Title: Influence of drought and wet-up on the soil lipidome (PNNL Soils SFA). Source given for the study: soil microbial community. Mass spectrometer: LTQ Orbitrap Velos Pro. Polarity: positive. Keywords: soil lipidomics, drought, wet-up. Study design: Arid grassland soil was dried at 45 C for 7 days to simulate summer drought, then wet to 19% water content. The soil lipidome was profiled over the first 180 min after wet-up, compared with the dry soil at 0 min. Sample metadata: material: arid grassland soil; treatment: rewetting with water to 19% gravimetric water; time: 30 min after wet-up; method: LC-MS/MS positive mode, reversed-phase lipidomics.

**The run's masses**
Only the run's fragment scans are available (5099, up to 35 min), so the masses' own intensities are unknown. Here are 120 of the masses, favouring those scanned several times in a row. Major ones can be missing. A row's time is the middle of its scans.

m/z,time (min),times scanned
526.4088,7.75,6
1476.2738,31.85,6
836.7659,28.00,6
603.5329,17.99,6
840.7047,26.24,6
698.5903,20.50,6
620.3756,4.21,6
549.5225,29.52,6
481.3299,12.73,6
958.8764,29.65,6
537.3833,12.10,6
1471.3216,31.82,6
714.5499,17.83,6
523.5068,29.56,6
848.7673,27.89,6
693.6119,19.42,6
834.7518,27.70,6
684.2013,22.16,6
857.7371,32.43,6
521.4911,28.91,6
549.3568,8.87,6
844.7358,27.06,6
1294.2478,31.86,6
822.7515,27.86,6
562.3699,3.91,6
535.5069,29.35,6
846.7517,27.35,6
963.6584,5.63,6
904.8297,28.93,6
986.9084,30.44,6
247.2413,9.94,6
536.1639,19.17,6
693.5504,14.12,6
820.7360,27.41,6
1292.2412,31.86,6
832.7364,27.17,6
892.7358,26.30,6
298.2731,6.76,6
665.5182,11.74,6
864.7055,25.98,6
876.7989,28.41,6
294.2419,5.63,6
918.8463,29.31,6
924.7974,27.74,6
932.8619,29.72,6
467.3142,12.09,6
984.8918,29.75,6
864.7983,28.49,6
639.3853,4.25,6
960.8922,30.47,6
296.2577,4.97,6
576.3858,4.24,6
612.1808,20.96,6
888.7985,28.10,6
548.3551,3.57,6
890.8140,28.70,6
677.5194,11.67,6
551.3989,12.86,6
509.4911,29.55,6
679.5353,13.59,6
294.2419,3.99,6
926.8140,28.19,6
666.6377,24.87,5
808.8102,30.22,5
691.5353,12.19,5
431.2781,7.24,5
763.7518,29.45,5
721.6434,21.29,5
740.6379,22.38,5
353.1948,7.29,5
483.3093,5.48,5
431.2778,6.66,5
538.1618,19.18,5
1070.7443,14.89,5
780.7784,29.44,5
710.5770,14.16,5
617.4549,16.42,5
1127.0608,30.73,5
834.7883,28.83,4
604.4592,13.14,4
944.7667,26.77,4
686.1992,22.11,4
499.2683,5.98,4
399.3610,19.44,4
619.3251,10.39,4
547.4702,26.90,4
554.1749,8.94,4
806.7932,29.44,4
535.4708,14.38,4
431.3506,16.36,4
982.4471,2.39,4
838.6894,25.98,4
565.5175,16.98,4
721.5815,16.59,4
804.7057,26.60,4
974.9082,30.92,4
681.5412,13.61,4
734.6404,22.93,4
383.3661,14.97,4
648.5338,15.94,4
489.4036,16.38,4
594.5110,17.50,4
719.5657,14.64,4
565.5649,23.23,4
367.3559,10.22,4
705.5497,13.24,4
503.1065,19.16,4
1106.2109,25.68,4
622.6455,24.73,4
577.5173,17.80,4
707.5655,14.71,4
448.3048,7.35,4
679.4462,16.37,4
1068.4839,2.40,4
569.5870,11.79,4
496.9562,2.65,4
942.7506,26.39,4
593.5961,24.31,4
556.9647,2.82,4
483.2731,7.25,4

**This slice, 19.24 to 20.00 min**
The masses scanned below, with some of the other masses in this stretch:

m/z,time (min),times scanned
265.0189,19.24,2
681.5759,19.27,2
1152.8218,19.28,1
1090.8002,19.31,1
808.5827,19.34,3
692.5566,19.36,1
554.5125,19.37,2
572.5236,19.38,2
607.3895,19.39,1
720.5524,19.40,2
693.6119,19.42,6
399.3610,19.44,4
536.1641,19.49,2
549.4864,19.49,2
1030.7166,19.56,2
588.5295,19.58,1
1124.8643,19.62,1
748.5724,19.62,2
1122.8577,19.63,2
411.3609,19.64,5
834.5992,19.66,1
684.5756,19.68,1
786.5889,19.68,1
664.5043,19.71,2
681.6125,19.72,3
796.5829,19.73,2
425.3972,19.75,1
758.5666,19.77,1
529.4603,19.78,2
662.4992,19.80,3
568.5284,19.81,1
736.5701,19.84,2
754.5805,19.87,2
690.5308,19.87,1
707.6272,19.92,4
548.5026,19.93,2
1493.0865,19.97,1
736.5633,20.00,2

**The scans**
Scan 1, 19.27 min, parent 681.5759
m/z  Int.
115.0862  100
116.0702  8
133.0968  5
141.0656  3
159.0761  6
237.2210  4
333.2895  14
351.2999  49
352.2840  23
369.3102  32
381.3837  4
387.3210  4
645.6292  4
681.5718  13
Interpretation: Tentatively CCCCCCCCCCCCCC(CC(=O)NC(CCCN)C(=O)O)OC(=O)CC(O)CCCCCCCC1CC1CCCCCC or a related isomer (C40H76N2O6, [M+H]+). Likely class: Carboxylic acids and derivatives.
Peak assignments: 115.0862 C5H11N2O+ | 116.0702 C5H10NO2+ | 133.0968 C5H13N2O2+ | 159.0761 C6H11N2O3+ | 237.2210 C16H29O+ | 333.2895 C21H37N2O+ | 351.2999 C21H39N2O2+ | 352.2840 C21H38NO3+ | 369.3102 C21H41N2O3+ | 387.3210 C21H43N2O4+ | 681.5718 precursor

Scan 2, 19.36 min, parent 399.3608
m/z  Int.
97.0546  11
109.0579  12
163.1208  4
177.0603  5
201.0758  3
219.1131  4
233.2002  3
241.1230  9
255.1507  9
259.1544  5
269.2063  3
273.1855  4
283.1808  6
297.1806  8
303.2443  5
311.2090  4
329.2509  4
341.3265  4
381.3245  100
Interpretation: Ion formula C28H47O+; adduct and structure open. A better scan would help confirm this. Some main peaks are unassigned, so the spectrum may be mixed.

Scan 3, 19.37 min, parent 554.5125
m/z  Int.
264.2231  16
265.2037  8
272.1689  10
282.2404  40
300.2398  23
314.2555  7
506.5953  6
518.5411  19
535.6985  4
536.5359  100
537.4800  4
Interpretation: Ion formula probably C34H68NO4+. Some main peaks are unassigned, so the spectrum may be mixed.

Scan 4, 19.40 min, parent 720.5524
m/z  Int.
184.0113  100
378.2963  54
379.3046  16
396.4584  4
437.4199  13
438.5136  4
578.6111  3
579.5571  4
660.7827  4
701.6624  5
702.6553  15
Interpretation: Ion formula C39H79NO8P+; adduct and structure open. A better scan would help confirm this.

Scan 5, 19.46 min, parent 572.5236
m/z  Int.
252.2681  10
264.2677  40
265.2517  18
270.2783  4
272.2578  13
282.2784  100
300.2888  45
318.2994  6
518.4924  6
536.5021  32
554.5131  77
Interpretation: Tentatively the lipid Cer 34:0;O4 (C34H69NO5, [M+H]+).
Peak assignments: 252.2681 C17H34N+ | 264.2677 C18H34N+ | 265.2517 C18H33O+ | 272.2578 C16H34NO2+ | 282.2784 C18H36NO+ | 300.2888 C18H38NO2+ | 318.2994 C18H40NO3+ | 518.4924 C34H64NO2+ (3 H2O lost) | 536.5021 C34H66NO3+ (2 H2O lost) | 554.5131 C34H68NO4+ (H2O lost)

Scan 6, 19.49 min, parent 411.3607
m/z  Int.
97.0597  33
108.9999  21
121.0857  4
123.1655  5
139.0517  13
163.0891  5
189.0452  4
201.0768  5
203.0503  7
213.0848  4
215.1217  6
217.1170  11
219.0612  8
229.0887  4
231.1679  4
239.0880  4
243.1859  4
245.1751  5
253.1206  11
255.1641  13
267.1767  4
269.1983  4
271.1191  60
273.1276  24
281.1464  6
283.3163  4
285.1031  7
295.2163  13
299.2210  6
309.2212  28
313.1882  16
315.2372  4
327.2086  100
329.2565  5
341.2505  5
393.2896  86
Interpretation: Ion formula C29H47O+; adduct and structure open. A better scan would help confirm this. Some main peaks are unassigned, so the spectrum may be mixed.

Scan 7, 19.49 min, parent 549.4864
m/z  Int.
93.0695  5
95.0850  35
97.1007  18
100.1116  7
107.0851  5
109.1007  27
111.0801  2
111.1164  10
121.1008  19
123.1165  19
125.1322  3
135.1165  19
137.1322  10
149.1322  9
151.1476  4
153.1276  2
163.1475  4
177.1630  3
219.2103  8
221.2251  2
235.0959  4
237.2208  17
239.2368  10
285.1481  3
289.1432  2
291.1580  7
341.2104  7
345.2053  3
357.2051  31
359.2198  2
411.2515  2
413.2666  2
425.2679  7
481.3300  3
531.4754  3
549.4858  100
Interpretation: Low-mass fragments fit 163.1475 C12H19+, 153.1276 C10H17O+, 151.1476 C11H19+, 149.1322 C11H17+, 137.1322 C10H17+, 135.1165 C10H15+, 125.1322 C9H17+, 123.1165 C9H15+, 121.1008 C9H13+, 111.1164 C8H15+, 111.0801 C7H11O+, 109.1007 C8H13+, 107.0851 C8H11+, 100.1116 C6H14N+, 97.1007 C7H13+, 95.0850 C7H11+, 93.0695 C7H9+.

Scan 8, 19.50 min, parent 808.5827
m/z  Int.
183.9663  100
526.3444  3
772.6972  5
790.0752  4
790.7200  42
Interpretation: Ion formula probably C46H83NO8P+. A better scan would help confirm this. Some main peaks are unassigned, so the spectrum may be mixed.

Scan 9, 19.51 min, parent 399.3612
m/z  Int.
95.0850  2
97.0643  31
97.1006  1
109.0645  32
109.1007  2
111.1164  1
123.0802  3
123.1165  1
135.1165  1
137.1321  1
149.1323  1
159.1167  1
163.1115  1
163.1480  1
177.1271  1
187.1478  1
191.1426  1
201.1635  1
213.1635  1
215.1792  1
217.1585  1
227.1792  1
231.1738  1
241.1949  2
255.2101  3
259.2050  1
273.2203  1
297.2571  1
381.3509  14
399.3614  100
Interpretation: [M+H]+ of C28H46O; best candidate, uncertain: campest-4-en-3-one, CC(C)C(C)CCC(C)C1CCC2C3CCC4=CC(=O)CCC4(C)C3CCC12C.
Structure candidates for C28H46O [M+H]+, most likely first: campest-4-en-3-one, CC(C)C(C)CCC(C)C1CCC2C3CCC4=CC(=O)CCC4(C)C3CCC12C 0.68 | CCC(C)CCCC(C)C1CCC2C3CCC4=CC(=O)CCC4(C)C3CCC12C 0.03 | something else 0.29
Peak assignments: 95.0850 C7H11+ | 97.0643 C6H9O+ | 109.0645 C7H9O+ | 109.1007 C8H13+ | 123.0802 C8H11O+ | 123.1165 C9H15+ | 135.1165 C10H15+ | 163.1115 C11H15O+ | 177.1271 C12H17O+ | 213.1635 C16H21+ | 215.1792 C16H23+ | 217.1585 C15H21O+ | 227.1792 C17H23+ | 241.1949 C18H25+ | 255.2101 C19H27+ | 273.2203 C19H29O+ | 381.3509 C28H45+ (H2O lost) | 399.3614 precursor

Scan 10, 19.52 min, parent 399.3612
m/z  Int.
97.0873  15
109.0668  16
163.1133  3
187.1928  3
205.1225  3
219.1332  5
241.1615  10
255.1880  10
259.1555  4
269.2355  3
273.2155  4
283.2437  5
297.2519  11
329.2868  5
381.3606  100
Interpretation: Ion formula C28H47O+; adduct and structure open. A better scan would help confirm this. Some main peaks are unassigned, so the spectrum may be mixed.

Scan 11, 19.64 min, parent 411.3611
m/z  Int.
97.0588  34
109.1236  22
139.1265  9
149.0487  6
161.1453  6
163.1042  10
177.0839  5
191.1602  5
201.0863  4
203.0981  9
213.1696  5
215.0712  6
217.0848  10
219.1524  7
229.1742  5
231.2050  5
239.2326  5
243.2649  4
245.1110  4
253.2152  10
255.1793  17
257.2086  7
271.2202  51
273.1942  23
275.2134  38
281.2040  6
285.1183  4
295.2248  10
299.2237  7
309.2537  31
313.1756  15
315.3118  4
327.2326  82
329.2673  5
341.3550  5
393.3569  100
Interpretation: Ion formula probably C29H47O+. A better scan would help confirm this. Some main peaks are unassigned, so the spectrum may be mixed.

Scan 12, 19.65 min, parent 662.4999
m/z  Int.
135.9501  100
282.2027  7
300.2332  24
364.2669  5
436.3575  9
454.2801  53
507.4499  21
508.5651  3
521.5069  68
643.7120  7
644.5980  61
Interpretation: Likely inorganic or metal-containing ion. A better scan would help confirm this.

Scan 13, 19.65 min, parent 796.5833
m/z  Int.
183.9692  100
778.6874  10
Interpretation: Ion formula probably C45H83NO8P+. Some main peaks are unassigned, so the spectrum may be mixed.

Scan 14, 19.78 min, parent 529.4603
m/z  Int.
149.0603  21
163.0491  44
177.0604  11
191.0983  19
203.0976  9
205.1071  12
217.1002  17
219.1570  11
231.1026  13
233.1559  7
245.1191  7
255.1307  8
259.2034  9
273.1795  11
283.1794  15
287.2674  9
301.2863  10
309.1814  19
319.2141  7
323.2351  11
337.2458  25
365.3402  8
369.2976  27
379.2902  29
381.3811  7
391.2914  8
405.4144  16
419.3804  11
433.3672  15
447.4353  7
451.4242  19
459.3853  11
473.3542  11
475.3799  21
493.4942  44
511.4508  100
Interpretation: Ion formula C35H61O3+; adduct and structure open. A better scan would help confirm this. Some main peaks are unassigned, so the spectrum may be mixed.

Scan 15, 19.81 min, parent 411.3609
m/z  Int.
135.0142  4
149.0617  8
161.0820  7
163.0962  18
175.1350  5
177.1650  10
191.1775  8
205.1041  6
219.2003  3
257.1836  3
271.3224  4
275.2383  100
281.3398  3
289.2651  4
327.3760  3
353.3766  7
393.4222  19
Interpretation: Ion formula C29H47O+; adduct and structure open. A better scan would help confirm this.

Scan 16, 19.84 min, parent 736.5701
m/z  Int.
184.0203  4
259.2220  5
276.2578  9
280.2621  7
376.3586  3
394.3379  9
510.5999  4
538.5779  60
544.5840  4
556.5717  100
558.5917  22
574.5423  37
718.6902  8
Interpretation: Ion formula C43H78NO8+; adduct and structure open. A better scan would help confirm this.

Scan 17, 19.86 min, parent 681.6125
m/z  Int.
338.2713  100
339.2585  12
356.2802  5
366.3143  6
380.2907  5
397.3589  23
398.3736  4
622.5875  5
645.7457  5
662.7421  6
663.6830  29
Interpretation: Ranked ion formulas (unconfirmed): C41H81N2O5+ 0.37.

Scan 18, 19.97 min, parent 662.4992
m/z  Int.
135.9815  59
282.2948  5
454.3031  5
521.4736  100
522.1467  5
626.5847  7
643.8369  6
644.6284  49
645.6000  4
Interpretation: Likely inorganic or metal-containing ion. A better scan would help confirm this.

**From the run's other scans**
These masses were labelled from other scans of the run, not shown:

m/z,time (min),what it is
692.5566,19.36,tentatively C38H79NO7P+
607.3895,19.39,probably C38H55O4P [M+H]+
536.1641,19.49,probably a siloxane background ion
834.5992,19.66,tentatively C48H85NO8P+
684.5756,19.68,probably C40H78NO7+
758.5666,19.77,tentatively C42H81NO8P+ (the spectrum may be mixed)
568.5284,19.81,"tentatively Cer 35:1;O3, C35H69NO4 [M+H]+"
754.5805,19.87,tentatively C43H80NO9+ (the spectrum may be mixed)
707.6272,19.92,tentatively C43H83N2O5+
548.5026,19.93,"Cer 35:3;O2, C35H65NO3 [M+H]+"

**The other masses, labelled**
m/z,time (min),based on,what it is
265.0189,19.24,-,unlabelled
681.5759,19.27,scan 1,"tentatively CCCCCCCCCCCCCC(CC(=O)NC(CCCN)C(=O)O)OC(=O)CC(O)CCCCCCCC1CC1CCCCCC or an isomer, C40H76N2O6 [M+H]+"
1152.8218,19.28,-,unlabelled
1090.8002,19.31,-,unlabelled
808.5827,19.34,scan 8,tentatively C46H83NO8P+ (the spectrum may be mixed)
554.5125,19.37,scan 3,tentatively C34H68NO4+ (the spectrum may be mixed)
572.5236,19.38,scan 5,"tentatively Cer 34:0;O4, C34H69NO5 [M+H]+"
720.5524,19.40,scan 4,probably C39H79NO8P+
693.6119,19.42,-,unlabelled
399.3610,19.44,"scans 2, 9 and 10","tentatively campest-4-en-3-one, C28H46O [M+H]+"
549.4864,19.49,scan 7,unlabelled
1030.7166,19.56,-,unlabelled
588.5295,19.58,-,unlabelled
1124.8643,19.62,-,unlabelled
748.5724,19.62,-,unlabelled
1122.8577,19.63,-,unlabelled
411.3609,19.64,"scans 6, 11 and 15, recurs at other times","probably C29H47O+ (the spectrum may be mixed) (perhaps background, or a peak's tail)"
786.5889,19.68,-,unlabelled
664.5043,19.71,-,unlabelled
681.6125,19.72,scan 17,unlabelled
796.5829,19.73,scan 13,tentatively C45H83NO8P+ (the spectrum may be mixed)
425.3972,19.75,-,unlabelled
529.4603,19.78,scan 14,probably C35H61O3+ (the spectrum may be mixed)
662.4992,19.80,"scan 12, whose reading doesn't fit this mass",unlabelled
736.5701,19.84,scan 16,probably C43H78NO8+
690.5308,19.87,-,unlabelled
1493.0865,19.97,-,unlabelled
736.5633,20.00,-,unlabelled